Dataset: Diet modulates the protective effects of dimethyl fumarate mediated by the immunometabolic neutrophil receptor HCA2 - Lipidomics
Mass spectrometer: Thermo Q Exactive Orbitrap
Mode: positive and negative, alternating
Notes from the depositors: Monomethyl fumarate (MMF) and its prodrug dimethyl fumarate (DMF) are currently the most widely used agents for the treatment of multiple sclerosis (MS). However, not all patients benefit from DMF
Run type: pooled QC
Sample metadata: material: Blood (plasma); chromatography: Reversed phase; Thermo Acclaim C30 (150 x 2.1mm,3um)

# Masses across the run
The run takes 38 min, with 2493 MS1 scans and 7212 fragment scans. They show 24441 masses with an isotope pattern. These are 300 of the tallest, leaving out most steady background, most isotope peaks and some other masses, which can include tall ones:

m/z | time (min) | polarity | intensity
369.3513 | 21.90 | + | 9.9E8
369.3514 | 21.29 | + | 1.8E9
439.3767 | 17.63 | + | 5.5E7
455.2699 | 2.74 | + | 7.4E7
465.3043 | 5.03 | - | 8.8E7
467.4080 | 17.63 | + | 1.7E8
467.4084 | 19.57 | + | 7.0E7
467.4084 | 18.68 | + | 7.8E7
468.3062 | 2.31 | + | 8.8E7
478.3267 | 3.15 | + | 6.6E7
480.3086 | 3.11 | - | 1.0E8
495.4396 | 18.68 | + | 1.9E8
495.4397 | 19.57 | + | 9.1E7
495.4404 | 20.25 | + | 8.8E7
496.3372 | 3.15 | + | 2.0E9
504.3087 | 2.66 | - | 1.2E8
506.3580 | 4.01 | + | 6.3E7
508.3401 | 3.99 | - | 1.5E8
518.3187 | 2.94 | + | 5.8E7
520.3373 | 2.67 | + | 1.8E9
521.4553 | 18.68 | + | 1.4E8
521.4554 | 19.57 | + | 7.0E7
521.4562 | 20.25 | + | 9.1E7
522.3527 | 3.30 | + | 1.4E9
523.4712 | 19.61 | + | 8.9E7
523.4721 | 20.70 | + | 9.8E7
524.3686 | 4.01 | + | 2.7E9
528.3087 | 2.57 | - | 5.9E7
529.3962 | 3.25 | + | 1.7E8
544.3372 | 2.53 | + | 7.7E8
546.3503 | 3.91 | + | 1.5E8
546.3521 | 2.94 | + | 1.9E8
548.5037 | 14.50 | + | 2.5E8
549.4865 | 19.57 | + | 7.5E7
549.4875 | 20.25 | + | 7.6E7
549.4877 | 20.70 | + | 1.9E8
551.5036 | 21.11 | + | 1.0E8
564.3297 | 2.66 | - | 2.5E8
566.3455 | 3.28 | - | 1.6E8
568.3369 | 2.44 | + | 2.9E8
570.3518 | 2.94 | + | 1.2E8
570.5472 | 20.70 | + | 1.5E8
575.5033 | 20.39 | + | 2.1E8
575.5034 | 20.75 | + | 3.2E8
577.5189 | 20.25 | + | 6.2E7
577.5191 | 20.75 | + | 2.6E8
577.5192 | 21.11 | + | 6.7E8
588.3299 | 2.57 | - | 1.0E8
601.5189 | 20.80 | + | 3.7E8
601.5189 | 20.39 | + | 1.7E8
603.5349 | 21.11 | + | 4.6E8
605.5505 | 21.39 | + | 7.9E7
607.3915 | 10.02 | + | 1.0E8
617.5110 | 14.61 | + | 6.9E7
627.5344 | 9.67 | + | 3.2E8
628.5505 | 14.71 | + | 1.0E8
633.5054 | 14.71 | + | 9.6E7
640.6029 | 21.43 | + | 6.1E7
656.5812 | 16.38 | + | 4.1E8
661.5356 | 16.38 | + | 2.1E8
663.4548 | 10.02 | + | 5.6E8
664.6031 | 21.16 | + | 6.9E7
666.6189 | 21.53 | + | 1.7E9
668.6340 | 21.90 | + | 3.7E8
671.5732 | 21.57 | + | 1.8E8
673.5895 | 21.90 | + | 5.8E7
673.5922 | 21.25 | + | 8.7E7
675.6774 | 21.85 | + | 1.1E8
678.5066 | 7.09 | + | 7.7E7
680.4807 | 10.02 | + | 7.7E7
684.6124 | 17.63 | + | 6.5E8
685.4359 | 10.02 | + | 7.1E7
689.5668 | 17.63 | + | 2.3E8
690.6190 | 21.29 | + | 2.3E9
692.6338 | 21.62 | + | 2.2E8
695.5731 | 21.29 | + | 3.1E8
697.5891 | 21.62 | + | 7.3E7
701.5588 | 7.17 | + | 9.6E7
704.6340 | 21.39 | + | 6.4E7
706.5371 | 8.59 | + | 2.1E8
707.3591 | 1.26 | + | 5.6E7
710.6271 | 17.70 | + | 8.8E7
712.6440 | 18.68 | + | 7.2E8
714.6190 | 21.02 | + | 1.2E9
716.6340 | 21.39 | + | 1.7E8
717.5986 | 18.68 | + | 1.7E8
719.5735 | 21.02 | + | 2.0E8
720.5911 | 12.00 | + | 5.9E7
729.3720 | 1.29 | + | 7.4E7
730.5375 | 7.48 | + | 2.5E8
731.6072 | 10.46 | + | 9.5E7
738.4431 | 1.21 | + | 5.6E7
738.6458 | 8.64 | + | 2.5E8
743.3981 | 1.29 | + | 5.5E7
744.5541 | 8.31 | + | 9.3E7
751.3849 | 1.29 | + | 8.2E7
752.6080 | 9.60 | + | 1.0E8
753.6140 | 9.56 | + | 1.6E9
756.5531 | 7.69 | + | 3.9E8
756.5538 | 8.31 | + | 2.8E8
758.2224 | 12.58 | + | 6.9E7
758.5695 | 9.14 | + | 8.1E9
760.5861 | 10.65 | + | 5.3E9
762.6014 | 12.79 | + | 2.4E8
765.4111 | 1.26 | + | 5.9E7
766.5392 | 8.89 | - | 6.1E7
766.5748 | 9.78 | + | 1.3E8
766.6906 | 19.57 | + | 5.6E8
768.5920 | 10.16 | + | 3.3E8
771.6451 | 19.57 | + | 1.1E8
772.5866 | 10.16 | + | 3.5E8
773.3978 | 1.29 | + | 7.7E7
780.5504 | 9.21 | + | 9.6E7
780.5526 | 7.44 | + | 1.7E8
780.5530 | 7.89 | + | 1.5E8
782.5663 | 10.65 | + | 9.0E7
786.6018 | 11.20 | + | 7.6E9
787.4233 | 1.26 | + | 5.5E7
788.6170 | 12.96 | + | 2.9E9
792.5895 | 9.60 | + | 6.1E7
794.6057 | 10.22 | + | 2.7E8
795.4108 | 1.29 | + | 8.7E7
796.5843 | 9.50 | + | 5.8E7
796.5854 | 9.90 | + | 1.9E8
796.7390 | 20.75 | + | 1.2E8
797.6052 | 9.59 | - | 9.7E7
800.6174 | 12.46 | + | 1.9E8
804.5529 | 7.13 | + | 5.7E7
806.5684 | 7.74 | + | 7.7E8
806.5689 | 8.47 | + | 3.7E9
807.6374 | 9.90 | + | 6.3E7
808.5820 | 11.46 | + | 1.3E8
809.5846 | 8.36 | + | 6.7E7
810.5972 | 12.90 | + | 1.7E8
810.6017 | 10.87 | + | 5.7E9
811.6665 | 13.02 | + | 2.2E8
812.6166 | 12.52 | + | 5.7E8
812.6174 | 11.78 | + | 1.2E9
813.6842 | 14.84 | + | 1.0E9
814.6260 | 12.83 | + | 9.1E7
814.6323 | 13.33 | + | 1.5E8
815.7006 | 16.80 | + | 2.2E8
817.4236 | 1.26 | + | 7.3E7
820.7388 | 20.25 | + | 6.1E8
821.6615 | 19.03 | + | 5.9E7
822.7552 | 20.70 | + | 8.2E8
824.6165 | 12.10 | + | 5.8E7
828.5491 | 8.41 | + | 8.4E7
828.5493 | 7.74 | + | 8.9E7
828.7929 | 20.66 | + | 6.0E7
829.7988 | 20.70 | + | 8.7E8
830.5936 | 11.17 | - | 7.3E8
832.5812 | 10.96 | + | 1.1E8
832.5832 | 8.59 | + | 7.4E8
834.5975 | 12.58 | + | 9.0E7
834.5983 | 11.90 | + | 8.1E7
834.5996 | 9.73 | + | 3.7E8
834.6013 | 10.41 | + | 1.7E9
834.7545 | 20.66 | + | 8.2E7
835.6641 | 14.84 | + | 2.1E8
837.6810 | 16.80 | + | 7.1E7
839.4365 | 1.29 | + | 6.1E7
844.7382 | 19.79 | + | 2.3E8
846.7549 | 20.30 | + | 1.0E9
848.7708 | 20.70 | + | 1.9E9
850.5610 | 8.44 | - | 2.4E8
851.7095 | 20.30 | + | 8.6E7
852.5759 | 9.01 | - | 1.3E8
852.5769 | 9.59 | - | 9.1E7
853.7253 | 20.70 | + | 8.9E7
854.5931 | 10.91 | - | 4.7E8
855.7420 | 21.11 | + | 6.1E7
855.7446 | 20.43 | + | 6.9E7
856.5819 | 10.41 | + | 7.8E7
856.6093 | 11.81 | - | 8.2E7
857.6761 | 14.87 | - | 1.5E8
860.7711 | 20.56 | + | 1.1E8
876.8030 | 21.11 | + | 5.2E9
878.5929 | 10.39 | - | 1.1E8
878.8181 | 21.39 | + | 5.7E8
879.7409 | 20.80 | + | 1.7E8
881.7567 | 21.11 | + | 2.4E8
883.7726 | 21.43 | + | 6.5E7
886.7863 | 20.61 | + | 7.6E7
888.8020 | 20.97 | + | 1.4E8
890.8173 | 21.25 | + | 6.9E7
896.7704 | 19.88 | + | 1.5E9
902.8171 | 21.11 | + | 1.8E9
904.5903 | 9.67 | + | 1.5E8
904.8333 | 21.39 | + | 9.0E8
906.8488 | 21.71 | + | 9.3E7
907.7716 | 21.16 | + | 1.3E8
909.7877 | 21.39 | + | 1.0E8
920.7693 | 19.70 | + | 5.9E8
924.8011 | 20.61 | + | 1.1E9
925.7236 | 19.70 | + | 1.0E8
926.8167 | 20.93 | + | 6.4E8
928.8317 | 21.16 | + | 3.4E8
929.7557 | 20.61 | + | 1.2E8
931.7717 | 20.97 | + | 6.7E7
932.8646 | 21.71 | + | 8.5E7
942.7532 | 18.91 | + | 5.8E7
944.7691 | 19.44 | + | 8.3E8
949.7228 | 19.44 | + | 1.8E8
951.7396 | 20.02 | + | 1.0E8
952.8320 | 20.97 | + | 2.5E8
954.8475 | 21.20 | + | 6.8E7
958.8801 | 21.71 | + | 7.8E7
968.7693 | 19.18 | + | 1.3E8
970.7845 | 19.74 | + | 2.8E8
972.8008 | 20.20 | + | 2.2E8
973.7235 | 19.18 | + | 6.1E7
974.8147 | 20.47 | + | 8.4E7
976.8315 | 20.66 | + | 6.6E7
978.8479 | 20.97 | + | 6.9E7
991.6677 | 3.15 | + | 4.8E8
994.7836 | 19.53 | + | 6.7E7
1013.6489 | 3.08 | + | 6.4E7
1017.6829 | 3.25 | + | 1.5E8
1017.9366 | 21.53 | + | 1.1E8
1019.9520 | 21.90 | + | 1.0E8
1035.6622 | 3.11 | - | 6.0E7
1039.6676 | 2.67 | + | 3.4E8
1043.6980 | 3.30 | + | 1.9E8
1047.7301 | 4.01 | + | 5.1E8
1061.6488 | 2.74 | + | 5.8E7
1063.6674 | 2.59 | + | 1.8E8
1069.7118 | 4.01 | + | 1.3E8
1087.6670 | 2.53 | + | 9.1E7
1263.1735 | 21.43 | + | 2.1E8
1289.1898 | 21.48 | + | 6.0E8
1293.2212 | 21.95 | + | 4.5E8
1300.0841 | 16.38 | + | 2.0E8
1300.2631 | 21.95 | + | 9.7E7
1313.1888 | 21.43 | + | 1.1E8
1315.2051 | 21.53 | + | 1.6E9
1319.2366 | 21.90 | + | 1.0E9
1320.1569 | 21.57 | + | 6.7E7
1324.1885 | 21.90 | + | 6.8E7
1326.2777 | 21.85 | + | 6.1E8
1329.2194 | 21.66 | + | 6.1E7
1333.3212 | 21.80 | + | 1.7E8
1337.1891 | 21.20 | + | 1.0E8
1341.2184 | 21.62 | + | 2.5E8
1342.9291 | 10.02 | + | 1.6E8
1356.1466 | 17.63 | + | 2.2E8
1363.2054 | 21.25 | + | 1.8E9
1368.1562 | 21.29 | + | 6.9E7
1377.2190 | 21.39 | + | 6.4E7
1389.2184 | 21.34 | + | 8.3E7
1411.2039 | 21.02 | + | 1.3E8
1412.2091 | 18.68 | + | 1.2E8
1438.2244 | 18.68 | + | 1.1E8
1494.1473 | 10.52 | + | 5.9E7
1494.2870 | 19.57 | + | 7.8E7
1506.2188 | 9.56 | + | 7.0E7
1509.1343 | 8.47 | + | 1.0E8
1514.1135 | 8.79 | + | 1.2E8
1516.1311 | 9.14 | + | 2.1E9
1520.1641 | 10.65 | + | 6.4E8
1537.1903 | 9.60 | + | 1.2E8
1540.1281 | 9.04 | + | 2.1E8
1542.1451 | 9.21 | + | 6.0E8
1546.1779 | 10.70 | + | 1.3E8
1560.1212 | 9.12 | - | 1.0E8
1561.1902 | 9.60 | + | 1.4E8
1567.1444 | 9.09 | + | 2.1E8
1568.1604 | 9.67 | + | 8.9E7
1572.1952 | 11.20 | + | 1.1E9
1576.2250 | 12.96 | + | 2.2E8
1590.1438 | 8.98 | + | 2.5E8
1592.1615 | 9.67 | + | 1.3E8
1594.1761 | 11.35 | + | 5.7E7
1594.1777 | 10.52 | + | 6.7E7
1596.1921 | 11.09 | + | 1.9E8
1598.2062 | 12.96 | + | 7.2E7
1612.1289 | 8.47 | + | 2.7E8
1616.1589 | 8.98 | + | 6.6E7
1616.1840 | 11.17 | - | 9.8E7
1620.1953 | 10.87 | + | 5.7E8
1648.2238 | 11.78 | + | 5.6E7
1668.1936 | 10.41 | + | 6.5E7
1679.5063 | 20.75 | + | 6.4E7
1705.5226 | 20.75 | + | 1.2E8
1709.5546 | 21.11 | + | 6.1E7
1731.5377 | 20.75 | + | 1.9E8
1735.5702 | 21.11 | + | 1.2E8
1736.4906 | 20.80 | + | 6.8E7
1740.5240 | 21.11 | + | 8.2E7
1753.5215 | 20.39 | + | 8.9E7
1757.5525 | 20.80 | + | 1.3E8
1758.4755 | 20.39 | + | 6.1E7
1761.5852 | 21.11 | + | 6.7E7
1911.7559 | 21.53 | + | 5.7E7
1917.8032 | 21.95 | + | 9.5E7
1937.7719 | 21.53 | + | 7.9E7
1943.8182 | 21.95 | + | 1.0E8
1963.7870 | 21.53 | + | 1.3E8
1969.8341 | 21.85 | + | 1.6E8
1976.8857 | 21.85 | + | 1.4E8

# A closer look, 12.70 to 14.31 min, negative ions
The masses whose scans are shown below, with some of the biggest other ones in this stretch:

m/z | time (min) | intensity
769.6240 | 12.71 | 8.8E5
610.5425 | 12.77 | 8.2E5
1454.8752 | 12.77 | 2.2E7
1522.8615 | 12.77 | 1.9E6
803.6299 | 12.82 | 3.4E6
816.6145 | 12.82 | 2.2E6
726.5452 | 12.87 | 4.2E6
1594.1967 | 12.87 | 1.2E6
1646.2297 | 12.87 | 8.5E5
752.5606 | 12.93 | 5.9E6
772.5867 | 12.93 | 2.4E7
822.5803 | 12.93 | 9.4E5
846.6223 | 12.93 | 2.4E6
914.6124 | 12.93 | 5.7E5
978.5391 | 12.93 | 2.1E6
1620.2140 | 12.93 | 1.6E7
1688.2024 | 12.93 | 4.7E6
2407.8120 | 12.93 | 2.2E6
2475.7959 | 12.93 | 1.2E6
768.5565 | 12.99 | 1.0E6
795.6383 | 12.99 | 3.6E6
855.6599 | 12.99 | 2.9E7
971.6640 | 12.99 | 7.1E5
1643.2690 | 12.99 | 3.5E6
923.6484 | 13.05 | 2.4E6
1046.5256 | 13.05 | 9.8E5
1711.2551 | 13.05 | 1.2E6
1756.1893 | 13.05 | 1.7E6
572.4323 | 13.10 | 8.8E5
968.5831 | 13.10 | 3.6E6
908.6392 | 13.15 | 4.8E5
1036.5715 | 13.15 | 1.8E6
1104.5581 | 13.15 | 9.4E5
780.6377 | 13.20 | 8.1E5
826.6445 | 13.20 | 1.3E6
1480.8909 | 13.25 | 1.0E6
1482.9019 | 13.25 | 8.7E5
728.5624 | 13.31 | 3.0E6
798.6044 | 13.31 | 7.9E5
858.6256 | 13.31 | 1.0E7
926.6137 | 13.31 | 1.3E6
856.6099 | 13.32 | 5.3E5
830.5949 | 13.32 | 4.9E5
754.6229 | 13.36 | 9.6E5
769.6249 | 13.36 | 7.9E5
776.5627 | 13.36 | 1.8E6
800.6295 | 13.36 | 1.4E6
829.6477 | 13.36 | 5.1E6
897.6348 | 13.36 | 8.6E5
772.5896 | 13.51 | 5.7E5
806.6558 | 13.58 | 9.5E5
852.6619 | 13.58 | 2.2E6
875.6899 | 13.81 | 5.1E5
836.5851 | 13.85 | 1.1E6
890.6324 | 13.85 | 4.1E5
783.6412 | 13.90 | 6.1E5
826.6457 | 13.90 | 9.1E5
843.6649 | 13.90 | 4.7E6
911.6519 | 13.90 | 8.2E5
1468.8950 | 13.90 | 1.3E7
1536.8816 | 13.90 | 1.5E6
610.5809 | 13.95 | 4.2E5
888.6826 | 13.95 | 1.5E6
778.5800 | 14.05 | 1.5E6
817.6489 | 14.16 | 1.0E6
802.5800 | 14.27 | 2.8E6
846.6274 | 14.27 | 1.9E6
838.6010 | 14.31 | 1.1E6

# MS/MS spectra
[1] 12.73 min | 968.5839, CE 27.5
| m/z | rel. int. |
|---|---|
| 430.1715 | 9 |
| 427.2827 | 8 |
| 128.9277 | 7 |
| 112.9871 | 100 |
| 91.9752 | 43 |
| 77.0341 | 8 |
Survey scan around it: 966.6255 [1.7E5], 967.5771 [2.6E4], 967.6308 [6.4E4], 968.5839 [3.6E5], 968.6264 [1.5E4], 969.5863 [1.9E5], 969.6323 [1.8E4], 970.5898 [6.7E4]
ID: Best ion formula, uncertain: C49H86F3NO12P-. This ion alone may not settle the call.
Peak assignments: 112.9871 C2F3O2-

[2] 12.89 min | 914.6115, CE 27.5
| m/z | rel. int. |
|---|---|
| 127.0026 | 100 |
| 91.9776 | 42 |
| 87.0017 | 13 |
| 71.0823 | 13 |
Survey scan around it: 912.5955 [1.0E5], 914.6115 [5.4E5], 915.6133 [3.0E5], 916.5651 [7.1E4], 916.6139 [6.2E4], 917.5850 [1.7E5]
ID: Best ion formula, uncertain: C47H90NNaO12P-. This ion alone may not settle the call.
Peak assignments: 127.0026 C3H4NaO4-

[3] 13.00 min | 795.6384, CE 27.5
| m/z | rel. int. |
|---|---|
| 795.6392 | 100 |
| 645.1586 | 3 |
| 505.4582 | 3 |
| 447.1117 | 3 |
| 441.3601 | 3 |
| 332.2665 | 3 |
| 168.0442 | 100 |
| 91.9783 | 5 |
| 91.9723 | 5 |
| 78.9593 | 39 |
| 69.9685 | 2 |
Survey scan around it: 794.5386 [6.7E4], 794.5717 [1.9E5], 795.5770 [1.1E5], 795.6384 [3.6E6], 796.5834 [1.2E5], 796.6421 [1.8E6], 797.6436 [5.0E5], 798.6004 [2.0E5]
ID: Probably SM 41:3;O2, C46H89N2O6P, as [M-H]-.
Peak assignments: 78.9593 O3P-; 168.0442 C4H11NO4P-; 795.6392 C46H88N2O6P- (precursor)

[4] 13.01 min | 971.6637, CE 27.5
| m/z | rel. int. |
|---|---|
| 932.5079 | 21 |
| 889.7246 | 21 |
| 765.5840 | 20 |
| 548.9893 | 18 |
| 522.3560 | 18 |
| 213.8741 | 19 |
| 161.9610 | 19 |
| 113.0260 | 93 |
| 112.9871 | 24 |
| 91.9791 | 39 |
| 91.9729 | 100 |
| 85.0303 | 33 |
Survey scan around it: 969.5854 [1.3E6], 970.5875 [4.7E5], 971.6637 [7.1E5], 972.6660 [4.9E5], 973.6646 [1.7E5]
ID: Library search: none. No formula scored well. Low-mass fragments fit 113.0260 C5H5O3-, 85.0303 C4H5O2-. Commonly read as 113.0260 (hexuronic acid or hexose fragment), though other structures fit.

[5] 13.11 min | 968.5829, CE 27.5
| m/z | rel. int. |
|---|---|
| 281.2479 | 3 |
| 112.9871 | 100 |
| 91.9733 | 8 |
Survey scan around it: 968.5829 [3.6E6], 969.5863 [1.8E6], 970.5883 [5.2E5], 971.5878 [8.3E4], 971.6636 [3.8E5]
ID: Best ion formula, uncertain: C49H86F3NO12P-. This ion alone may not settle the call.
Peak assignments: 112.9871 C2F3O2-

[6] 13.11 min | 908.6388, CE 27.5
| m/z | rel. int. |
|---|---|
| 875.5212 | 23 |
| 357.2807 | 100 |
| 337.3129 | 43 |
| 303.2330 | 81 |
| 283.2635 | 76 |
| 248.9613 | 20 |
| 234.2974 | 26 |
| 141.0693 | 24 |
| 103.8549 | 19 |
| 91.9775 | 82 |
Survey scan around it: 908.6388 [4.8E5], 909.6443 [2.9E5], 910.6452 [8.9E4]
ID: Probably PC 42:5, C50H90NO8P, as [M+HCOO]-.
Peak assignments: 141.0693 C4H14O3P-; 283.2635 C18H35O2-; 303.2330 C20H31O2-; 337.3129 C22H41O2-; 357.2807 C24H37O2-

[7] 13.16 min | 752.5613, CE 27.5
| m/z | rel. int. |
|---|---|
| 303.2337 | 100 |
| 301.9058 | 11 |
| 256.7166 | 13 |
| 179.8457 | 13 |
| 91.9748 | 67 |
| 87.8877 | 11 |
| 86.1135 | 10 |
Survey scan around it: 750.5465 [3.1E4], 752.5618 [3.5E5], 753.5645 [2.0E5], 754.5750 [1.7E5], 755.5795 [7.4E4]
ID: Best ion formula, uncertain: C43H79NO7P-.

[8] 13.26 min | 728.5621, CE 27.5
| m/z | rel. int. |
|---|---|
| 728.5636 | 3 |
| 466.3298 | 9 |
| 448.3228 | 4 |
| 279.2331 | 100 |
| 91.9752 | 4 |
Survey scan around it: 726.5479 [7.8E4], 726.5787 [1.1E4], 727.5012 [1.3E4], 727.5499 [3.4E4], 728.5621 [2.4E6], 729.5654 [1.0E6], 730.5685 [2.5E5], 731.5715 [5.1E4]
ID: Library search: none. Ranked ion formulas (unconfirmed): C41H79NO7P-, score 0.71. The first would be C41H80NO7P as [M-H]-. If C41H79NO7P-: peaks explained: 466.3298 C23H49NO6P-, 448.3228 C23H47NO5P-, 279.2331 C18H31O2-.

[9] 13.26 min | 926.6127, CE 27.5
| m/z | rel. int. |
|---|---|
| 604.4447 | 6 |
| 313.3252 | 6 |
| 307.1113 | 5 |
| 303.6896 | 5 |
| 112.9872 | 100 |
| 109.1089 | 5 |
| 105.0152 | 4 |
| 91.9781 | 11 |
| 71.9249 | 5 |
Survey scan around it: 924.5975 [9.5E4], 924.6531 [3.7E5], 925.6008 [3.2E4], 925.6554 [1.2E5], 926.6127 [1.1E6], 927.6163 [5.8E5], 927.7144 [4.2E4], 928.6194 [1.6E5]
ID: Composition C48H90NNaO12P-; not identified further. This ion alone may not settle the call.

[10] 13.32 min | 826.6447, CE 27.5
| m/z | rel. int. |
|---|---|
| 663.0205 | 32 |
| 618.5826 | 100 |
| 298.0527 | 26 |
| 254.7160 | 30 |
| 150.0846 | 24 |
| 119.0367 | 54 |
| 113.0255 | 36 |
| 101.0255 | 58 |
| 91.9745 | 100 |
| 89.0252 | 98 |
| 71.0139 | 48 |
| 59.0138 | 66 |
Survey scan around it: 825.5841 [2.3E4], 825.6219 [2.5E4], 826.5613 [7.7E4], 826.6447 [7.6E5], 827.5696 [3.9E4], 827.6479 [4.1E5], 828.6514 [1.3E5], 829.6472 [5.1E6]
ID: Best ion formula, uncertain: C47H88NO10-. This ion alone may not settle the call.
Peak assignments: 59.0138 C2H3O2-; 71.0139 C3H3O2-; 89.0252 C3H5O3-; 101.0255 C4H5O3-; 113.0255 C5H5O3-; 618.5826 C40H76NO3-

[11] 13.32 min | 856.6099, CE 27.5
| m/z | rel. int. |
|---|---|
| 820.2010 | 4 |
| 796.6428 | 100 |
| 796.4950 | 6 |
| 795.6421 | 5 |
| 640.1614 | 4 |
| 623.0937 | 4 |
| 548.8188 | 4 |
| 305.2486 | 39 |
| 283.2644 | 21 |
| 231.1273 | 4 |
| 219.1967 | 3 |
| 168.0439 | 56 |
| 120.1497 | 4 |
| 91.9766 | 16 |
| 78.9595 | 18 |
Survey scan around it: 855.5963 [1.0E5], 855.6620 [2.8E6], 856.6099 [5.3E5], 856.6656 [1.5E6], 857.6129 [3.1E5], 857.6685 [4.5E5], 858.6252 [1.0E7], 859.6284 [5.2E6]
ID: Best ion formula, uncertain: C47H87NO10P-. Class: Glycerophospholipids. The spectrum may be mixed.
Peak assignments: 78.9595 O3P-; 168.0439 C4H11NO4P-; 283.2644 C18H35O2-; 305.2486 C20H33O2-

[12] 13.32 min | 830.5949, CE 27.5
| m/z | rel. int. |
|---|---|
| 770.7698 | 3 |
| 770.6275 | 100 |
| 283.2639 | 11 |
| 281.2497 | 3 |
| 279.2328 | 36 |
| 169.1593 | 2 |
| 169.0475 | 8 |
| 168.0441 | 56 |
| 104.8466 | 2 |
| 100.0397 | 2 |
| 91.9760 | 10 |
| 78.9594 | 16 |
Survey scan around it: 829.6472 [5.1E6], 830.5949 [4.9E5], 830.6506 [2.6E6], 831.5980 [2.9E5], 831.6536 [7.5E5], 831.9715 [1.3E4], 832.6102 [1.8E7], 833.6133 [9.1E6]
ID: Composition C45H85NO10P-; not identified further. Class: Glycerophospholipids. The spectrum may be mixed.
Peak assignments: 78.9594 O3P-; 168.0441 C4H11NO4P-; 279.2328 C18H31O2-; 283.2639 C18H35O2-

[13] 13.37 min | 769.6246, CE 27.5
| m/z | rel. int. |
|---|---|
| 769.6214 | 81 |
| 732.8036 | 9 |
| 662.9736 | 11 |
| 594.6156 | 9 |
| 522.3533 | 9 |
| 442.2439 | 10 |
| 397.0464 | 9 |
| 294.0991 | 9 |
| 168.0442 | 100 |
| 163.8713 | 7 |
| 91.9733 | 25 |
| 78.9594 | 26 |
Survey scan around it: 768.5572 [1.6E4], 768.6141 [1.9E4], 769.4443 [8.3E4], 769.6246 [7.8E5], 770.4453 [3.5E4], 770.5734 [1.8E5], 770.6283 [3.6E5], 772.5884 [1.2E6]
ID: Tentatively the lipid SM 39:2;O2 (C44H87N2O6P, [M-H]-).
Peak assignments: 78.9594 O3P-; 168.0442 C4H11NO4P-; 769.6214 C44H86N2O6P- (precursor)

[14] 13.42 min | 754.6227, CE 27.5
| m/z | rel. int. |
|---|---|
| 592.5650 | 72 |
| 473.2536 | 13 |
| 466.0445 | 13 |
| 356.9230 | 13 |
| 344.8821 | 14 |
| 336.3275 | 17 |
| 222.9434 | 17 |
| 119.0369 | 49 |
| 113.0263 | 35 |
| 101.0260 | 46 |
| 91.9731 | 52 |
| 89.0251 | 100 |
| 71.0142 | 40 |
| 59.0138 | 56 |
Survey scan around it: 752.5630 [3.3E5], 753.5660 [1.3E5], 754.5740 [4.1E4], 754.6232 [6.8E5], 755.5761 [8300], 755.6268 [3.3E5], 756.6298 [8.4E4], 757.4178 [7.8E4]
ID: Tentatively the lipid HexCer 38:1;O2 (C44H85NO8, [M-H]-). This scan alone may not settle the call.
Peak assignments: 59.0138 C2H3O2-; 71.0142 C3H3O2-; 89.0251 C3H5O3-; 336.3275 C22H42NO-; 592.5650 C42H72O-•

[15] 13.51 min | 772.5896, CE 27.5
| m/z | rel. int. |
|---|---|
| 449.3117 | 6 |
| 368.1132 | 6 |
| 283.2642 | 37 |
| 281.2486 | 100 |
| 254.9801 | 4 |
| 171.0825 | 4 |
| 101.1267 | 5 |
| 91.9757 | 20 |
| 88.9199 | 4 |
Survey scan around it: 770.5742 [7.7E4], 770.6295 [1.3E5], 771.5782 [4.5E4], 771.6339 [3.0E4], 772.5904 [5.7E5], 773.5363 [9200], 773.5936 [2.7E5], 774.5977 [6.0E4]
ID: Probably PE 38:1, C43H84NO8P, as [M-H]-. This scan alone may not settle the call.
Peak assignments: 171.0825 C12H11O-; 281.2486 C18H33O2-; 283.2642 C18H35O2-

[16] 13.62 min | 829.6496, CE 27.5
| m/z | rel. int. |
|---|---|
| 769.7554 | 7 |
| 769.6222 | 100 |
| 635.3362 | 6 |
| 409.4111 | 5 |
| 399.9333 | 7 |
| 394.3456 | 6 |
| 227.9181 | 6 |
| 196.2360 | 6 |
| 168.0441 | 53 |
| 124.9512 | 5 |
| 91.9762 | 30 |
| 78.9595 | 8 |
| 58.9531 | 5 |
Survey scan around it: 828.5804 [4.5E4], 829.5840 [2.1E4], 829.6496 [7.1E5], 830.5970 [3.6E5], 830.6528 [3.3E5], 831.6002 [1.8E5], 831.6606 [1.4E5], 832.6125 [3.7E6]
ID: Probably SM 40:2;O2, C45H89N2O6P, as [M+HCOO]-.
Peak assignments: 78.9595 O3P-; 168.0441 C4H11NO4P-; 394.3456 C21H49NO3P-; 769.6222 C44H86N2O6P-

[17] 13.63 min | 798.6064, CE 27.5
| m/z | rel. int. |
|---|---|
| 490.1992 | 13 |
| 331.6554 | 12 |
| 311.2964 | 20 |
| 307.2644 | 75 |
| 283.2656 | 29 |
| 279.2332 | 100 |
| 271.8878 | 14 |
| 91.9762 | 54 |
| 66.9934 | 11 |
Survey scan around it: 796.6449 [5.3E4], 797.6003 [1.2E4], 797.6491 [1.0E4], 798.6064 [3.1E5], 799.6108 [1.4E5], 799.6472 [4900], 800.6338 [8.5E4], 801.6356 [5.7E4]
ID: C45H85NO8P-; most likely C45H86NO8P as [M-H]-. No structure assigned. Class: Glycerophospholipids. This scan alone may not settle the call.
Peak assignments: 279.2332 C18H31O2-; 283.2656 C18H35O2-; 307.2644 C20H35O2-; 311.2964 C20H39O2-
Candidates for C45H86NO8P [M-H]-, with the chance of each: CCCCCC=CCC=CCCCCCCCCCC(=O)OCC(COP(=O)(O)OCCN(C)C)OC(=O)CCCCCCCCCCCCCCCCC 0.21; CCCCCC=CCC=CCCCCCCCCCC(=O)OC(COC(=O)CCCCCCCCCCCCCCCCC)COP(=O)(O)OCCN(C)C 0.16; not listed 0.63

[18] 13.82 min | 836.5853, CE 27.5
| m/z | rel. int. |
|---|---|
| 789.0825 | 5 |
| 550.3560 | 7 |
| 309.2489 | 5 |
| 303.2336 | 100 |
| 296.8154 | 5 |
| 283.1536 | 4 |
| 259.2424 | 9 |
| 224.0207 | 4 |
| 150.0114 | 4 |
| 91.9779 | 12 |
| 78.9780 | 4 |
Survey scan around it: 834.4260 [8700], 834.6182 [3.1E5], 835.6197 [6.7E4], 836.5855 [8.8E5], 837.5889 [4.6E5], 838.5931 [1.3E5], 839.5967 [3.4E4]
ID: C47H83NO9P-; most likely C46H82NO7P as [M+HCOO]-. No structure assigned. Class: Glycerophospholipids. This scan alone may not settle the call.
Peak assignments: 259.2424 C19H31-; 303.2336 C20H31O2-; 550.3560 C27H53NO8P-

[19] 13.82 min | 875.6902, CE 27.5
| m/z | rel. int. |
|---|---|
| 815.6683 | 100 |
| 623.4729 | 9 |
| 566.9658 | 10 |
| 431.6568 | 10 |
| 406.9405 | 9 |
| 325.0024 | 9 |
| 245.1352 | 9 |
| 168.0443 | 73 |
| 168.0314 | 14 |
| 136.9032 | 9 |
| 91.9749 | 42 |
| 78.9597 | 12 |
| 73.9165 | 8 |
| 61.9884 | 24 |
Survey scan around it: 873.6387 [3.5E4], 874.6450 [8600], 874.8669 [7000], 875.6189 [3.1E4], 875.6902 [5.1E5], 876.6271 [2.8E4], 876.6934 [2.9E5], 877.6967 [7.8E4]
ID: Best ion formula, uncertain: C48H96N2O9P-. This scan alone may not settle the call.
Peak assignments: 78.9597 O3P-; 168.0314 C7H6NO4-; 168.0443 C4H11NO4P-; 245.1352 C19H17-; 815.6683 C46H92N2O7P-

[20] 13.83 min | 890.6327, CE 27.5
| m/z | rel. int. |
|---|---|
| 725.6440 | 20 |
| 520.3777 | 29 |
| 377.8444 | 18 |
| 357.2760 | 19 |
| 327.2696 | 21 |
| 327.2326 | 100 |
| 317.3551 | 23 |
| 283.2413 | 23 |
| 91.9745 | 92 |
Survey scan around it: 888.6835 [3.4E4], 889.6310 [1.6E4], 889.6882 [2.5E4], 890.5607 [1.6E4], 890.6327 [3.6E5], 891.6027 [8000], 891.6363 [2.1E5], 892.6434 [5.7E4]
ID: Tentatively the lipid PC O-42:7 (C50H88NO7P, [M+HCOO]-). This scan alone may not settle the call.
Peak assignments: 327.2696 C23H35O-; 520.3777 C27H55NO6P-

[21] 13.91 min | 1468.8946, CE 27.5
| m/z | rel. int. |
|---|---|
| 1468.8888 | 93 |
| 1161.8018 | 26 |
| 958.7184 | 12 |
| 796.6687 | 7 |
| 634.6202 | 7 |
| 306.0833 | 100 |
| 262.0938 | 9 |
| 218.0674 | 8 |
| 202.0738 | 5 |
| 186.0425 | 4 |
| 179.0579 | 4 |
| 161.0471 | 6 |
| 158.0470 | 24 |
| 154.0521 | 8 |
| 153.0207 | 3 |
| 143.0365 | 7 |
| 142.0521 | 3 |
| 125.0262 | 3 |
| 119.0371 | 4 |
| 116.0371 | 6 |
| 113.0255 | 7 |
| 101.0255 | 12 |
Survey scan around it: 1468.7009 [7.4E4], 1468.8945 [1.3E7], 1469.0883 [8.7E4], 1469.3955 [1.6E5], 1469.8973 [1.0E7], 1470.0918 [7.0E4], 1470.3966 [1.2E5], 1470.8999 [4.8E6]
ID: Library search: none. No formula scored well. Low-mass fragments fit 154.0521 C7H8NO3-, 113.0255 C5H5O3-, 101.0255 C4H5O3-.

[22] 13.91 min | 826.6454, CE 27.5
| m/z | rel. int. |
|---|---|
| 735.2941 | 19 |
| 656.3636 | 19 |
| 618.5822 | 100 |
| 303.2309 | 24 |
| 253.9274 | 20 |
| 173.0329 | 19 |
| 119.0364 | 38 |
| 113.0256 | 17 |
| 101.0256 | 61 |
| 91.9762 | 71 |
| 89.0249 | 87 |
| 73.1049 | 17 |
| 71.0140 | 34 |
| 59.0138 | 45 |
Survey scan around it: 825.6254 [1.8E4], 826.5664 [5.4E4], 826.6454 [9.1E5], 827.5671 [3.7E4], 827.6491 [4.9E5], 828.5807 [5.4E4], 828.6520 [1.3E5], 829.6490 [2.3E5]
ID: Best ion formula, uncertain: C47H88NO10-. This ion alone may not settle the call.
Peak assignments: 59.0138 C2H3O2-; 71.0140 C3H3O2-; 89.0249 C3H5O3-; 101.0256 C4H5O3-; 113.0256 C5H5O3-; 119.0364 C4H7O4-; 173.0329 C6H7NO5-•; 618.5822 C40H76NO3-

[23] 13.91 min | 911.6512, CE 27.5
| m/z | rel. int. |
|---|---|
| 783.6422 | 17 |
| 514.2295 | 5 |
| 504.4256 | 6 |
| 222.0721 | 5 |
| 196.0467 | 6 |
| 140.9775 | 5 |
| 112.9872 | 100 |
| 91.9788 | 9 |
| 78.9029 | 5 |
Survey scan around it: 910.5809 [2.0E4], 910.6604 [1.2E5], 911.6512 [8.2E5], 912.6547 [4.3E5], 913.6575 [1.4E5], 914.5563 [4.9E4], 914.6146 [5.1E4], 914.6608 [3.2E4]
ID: Best ion formula, uncertain: C48H93N2NaO10P-. This ion alone may not settle the call.
Peak assignments: 112.9872 C2H2NaO4-; 196.0467 C5H10NO7-; 504.4256 C28H58NO6-

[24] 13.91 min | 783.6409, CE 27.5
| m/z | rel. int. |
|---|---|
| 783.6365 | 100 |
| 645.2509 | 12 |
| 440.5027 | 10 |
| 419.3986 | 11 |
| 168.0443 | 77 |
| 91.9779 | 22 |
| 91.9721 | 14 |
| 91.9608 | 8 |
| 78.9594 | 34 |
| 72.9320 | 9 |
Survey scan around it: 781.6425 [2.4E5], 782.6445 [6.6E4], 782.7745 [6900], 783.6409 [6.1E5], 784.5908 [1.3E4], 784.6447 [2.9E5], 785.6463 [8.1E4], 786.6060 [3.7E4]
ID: Appears at about the same time as scan 23, whose fragments include this mass, so it may be a piece formed before the scan. Without that clue: Best ion formula, uncertain: C45H88N2O6P-. This ion alone may not settle the call.
Peak assignments: 78.9594 O3P-; 168.0443 C4H11NO4P-; 783.6365 C45H88N2O6P- (precursor)

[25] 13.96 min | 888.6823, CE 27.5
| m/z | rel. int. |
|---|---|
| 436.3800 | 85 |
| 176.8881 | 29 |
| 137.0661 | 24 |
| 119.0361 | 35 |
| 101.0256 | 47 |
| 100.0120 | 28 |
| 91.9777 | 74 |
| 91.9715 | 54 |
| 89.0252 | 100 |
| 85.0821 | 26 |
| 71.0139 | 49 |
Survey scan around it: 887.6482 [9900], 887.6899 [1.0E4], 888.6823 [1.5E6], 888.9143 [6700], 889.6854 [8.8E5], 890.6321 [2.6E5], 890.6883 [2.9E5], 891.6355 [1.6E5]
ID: Best ion formula, uncertain: C49H94NO12-. This scan alone may not settle the call.
Peak assignments: 71.0139 C3H3O2-; 89.0252 C3H5O3-; 101.0256 C4H5O3-; 119.0361 C4H7O4-; 436.3800 C27H50NO3-

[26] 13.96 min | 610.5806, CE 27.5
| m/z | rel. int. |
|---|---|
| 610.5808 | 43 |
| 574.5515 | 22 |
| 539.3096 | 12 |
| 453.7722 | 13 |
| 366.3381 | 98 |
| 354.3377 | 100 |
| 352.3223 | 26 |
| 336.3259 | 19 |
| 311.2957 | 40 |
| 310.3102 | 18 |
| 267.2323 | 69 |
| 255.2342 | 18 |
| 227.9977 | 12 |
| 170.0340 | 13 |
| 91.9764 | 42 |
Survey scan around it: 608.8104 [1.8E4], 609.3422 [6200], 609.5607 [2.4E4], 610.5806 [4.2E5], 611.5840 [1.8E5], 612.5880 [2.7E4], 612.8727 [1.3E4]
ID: Best ion formula, uncertain: C38H76NO4-. This ion alone may not settle the call.
Peak assignments: 255.2342 C16H31O2-; 267.2323 C17H31O2-; 311.2957 C20H39O2-; 352.3223 C22H42NO2-; 354.3377 C22H44NO2-; 366.3381 C23H44NO2-; 610.5808 C38H76NO4- (precursor)

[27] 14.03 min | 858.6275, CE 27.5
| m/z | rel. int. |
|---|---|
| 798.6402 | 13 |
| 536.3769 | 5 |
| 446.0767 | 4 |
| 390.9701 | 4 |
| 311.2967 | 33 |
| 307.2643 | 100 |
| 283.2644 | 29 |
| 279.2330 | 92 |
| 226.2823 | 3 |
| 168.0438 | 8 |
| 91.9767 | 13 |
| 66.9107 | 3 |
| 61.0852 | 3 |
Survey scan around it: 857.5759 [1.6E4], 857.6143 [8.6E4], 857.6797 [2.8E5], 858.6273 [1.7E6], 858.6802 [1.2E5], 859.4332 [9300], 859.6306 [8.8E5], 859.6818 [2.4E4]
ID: [M+HCOO]- of PC 38:2, C46H88NO8P.
Peak assignments: 168.0438 C4H11NO4P-; 279.2330 C18H31O2-; 283.2644 C18H35O2-; 307.2643 C20H35O2-; 311.2967 C20H39O2-; 536.3769 C27H55NO7P-

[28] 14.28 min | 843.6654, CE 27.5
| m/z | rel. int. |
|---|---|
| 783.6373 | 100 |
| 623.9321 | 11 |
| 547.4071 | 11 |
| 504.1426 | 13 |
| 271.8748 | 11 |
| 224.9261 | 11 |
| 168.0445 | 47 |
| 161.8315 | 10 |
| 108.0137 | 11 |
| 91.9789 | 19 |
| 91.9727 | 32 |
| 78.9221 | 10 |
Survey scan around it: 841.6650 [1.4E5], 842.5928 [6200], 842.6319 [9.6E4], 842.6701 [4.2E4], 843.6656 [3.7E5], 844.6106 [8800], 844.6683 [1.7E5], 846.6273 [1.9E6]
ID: Probably SM 41:2;O2, C46H91N2O6P, as [M+HCOO]-. This scan alone may not settle the call.
Peak assignments: 168.0445 C4H11NO4P-; 783.6373 C45H88N2O6P-

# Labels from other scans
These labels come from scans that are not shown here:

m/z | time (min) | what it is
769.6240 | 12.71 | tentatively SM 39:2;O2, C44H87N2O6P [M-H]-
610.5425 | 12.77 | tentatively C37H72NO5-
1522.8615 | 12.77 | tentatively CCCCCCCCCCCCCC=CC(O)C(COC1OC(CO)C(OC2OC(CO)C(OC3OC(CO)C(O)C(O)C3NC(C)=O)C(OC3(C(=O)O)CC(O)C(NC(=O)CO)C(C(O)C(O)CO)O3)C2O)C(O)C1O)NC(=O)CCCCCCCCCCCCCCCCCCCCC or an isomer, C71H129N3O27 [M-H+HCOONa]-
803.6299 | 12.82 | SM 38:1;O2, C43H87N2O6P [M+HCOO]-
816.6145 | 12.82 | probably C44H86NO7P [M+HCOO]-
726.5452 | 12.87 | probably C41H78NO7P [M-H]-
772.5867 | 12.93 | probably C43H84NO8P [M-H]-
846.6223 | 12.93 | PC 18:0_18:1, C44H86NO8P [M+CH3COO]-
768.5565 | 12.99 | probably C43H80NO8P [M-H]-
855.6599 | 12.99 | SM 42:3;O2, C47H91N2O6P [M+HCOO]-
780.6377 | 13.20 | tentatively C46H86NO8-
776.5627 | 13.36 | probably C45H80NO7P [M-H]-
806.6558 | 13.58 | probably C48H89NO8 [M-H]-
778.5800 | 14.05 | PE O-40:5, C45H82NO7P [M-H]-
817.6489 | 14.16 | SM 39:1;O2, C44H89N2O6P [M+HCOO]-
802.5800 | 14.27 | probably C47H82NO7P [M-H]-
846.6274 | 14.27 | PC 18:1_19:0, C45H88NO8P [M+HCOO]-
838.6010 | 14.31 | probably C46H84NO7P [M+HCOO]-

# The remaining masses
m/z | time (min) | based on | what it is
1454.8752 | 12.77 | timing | probably [M-H]- of the molecule that gives 1522.8615 (C71H129N3O27)
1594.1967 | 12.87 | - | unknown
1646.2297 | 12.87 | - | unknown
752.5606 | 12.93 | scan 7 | tentatively C43H79NO7P-
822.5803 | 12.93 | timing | probably [M+Cl]- of the molecule that gives 846.6223 (PC 18:0_18:1)
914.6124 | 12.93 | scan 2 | tentatively C47H90NNaO12P-
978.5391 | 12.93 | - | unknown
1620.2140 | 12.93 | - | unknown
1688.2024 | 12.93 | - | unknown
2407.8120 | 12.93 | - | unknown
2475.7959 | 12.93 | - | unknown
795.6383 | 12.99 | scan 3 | likely SM 41:3;O2, C46H89N2O6P [M-H]-
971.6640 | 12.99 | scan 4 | unknown
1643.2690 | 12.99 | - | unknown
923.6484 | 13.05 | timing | probably [M+HCOO+HCOONa]- of the molecule that gives 855.6599 (SM 42:3;O2)
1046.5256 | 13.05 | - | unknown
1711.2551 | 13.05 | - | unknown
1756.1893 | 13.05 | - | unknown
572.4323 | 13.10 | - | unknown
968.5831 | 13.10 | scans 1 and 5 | tentatively C49H86F3NO12P-
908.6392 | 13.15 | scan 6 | likely PC 42:5, C50H90NO8P [M+HCOO]-
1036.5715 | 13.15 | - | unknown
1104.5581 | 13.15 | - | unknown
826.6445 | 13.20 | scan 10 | tentatively C47H88NO10-
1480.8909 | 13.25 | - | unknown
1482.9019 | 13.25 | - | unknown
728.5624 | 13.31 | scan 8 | unknown
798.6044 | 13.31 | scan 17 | probably C45H86NO8P [M-H]-
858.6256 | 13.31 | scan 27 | PC 38:2, C46H88NO8P [M+HCOO]-
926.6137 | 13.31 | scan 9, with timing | probably [M+HCOO+HCOONa]- of the molecule that gives 858.6256 (PC 38:2)
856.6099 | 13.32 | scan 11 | tentatively C47H87NO10P- (the spectrum may be mixed)
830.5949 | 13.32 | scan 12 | C45H85NO10P- (the spectrum may be mixed)
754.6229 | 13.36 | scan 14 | tentatively HexCer 38:1;O2, C44H85NO8 [M-H]-
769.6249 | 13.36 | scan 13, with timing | tentatively SM 39:2;O2, C44H87N2O6P [M-H]-, though it may just be an in-source fragment of the molecule that gives 829.6477 (likely SM 40:2;O2)
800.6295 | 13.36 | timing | probably [M+HCOO]- of the molecule that gives 754.6229 (tentatively HexCer 38:1;O2)
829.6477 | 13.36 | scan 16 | likely SM 40:2;O2, C45H89N2O6P [M+HCOO]-
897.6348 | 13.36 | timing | probably [M+HCOO+HCOONa]- of the molecule that gives 829.6477 (likely SM 40:2;O2)
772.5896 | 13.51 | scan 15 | likely PE 38:1, C43H84NO8P [M-H]-
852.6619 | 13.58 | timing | probably [M+HCOO]- of the molecule that gives 806.6558 (C48H89NO8)
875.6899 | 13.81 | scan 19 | tentatively C48H96N2O9P-
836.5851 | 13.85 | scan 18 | probably C46H82NO7P [M+HCOO]-
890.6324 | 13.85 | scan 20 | tentatively PC O-42:7, C50H88NO7P [M+HCOO]-
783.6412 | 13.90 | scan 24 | tentatively C45H88N2O6P-
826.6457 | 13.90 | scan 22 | tentatively C47H88NO10-
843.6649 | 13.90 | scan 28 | likely SM 41:2;O2, C46H91N2O6P [M+HCOO]-
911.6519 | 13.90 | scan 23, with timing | probably [M+HCOO+HCOONa]- of the molecule that gives 843.6649 (likely SM 41:2;O2)
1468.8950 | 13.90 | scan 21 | unknown
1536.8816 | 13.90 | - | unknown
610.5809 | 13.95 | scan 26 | tentatively C38H76NO4-
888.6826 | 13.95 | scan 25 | tentatively C49H94NO12-

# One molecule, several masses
- At 12.77 min, 2 masses probably come from one molecule, tentatively CCCCCCCCCCCCCC=CC(O)C(COC1OC(CO)C(OC2OC(CO)C(OC3OC(CO)C(O)C(O)C3NC(C)=O)C(OC3(C(=O)O)CC(O)C(NC(=O)CO)C(C(O)C(O)CO)O3)C2O)C(O)C1O)NC(=O)CCCCCCCCCCCCCCCCCCCCC or an isomer (C71H129N3O27): 1522.8615 [M-H+HCOONa]- and 1454.8752 [M-H]-.
- At 12.93 min, 2 masses probably come from one molecule, PC 18:0_18:1 (C44H86NO8P): 846.6223 [M+CH3COO]- and 822.5803 [M+Cl]-.
- At 12.99 min, 2 masses probably come from one molecule, SM 42:3;O2 (C47H91N2O6P): 855.6599 [M+HCOO]- and 923.6484 [M+HCOO+HCOONa]-.
- At 13.31 min, 2 masses probably come from one molecule, PC 38:2 (C46H88NO8P): 858.6256 [M+HCOO]- and 926.6137 [M+HCOO+HCOONa]-.
- At 13.36 min, 2 masses probably come from one molecule, likely SM 40:2;O2 (C45H89N2O6P): 829.6477 [M+HCOO]- and 897.6348 [M+HCOO+HCOONa]-.
- At 13.36 min, 2 masses probably come from one molecule, tentatively HexCer 38:1;O2 (C44H85NO8): 754.6229 [M-H]- and 800.6295 [M+HCOO]-.
- At 13.58 min, 2 masses probably come from one molecule, C48H89NO8: 806.6558 [M-H]- and 852.6619 [M+HCOO]-.
- At 13.90 min, 2 masses probably come from one molecule, likely SM 41:2;O2 (C46H91N2O6P): 843.6649 [M+HCOO]- and 911.6519 [M+HCOO+HCOONa]-.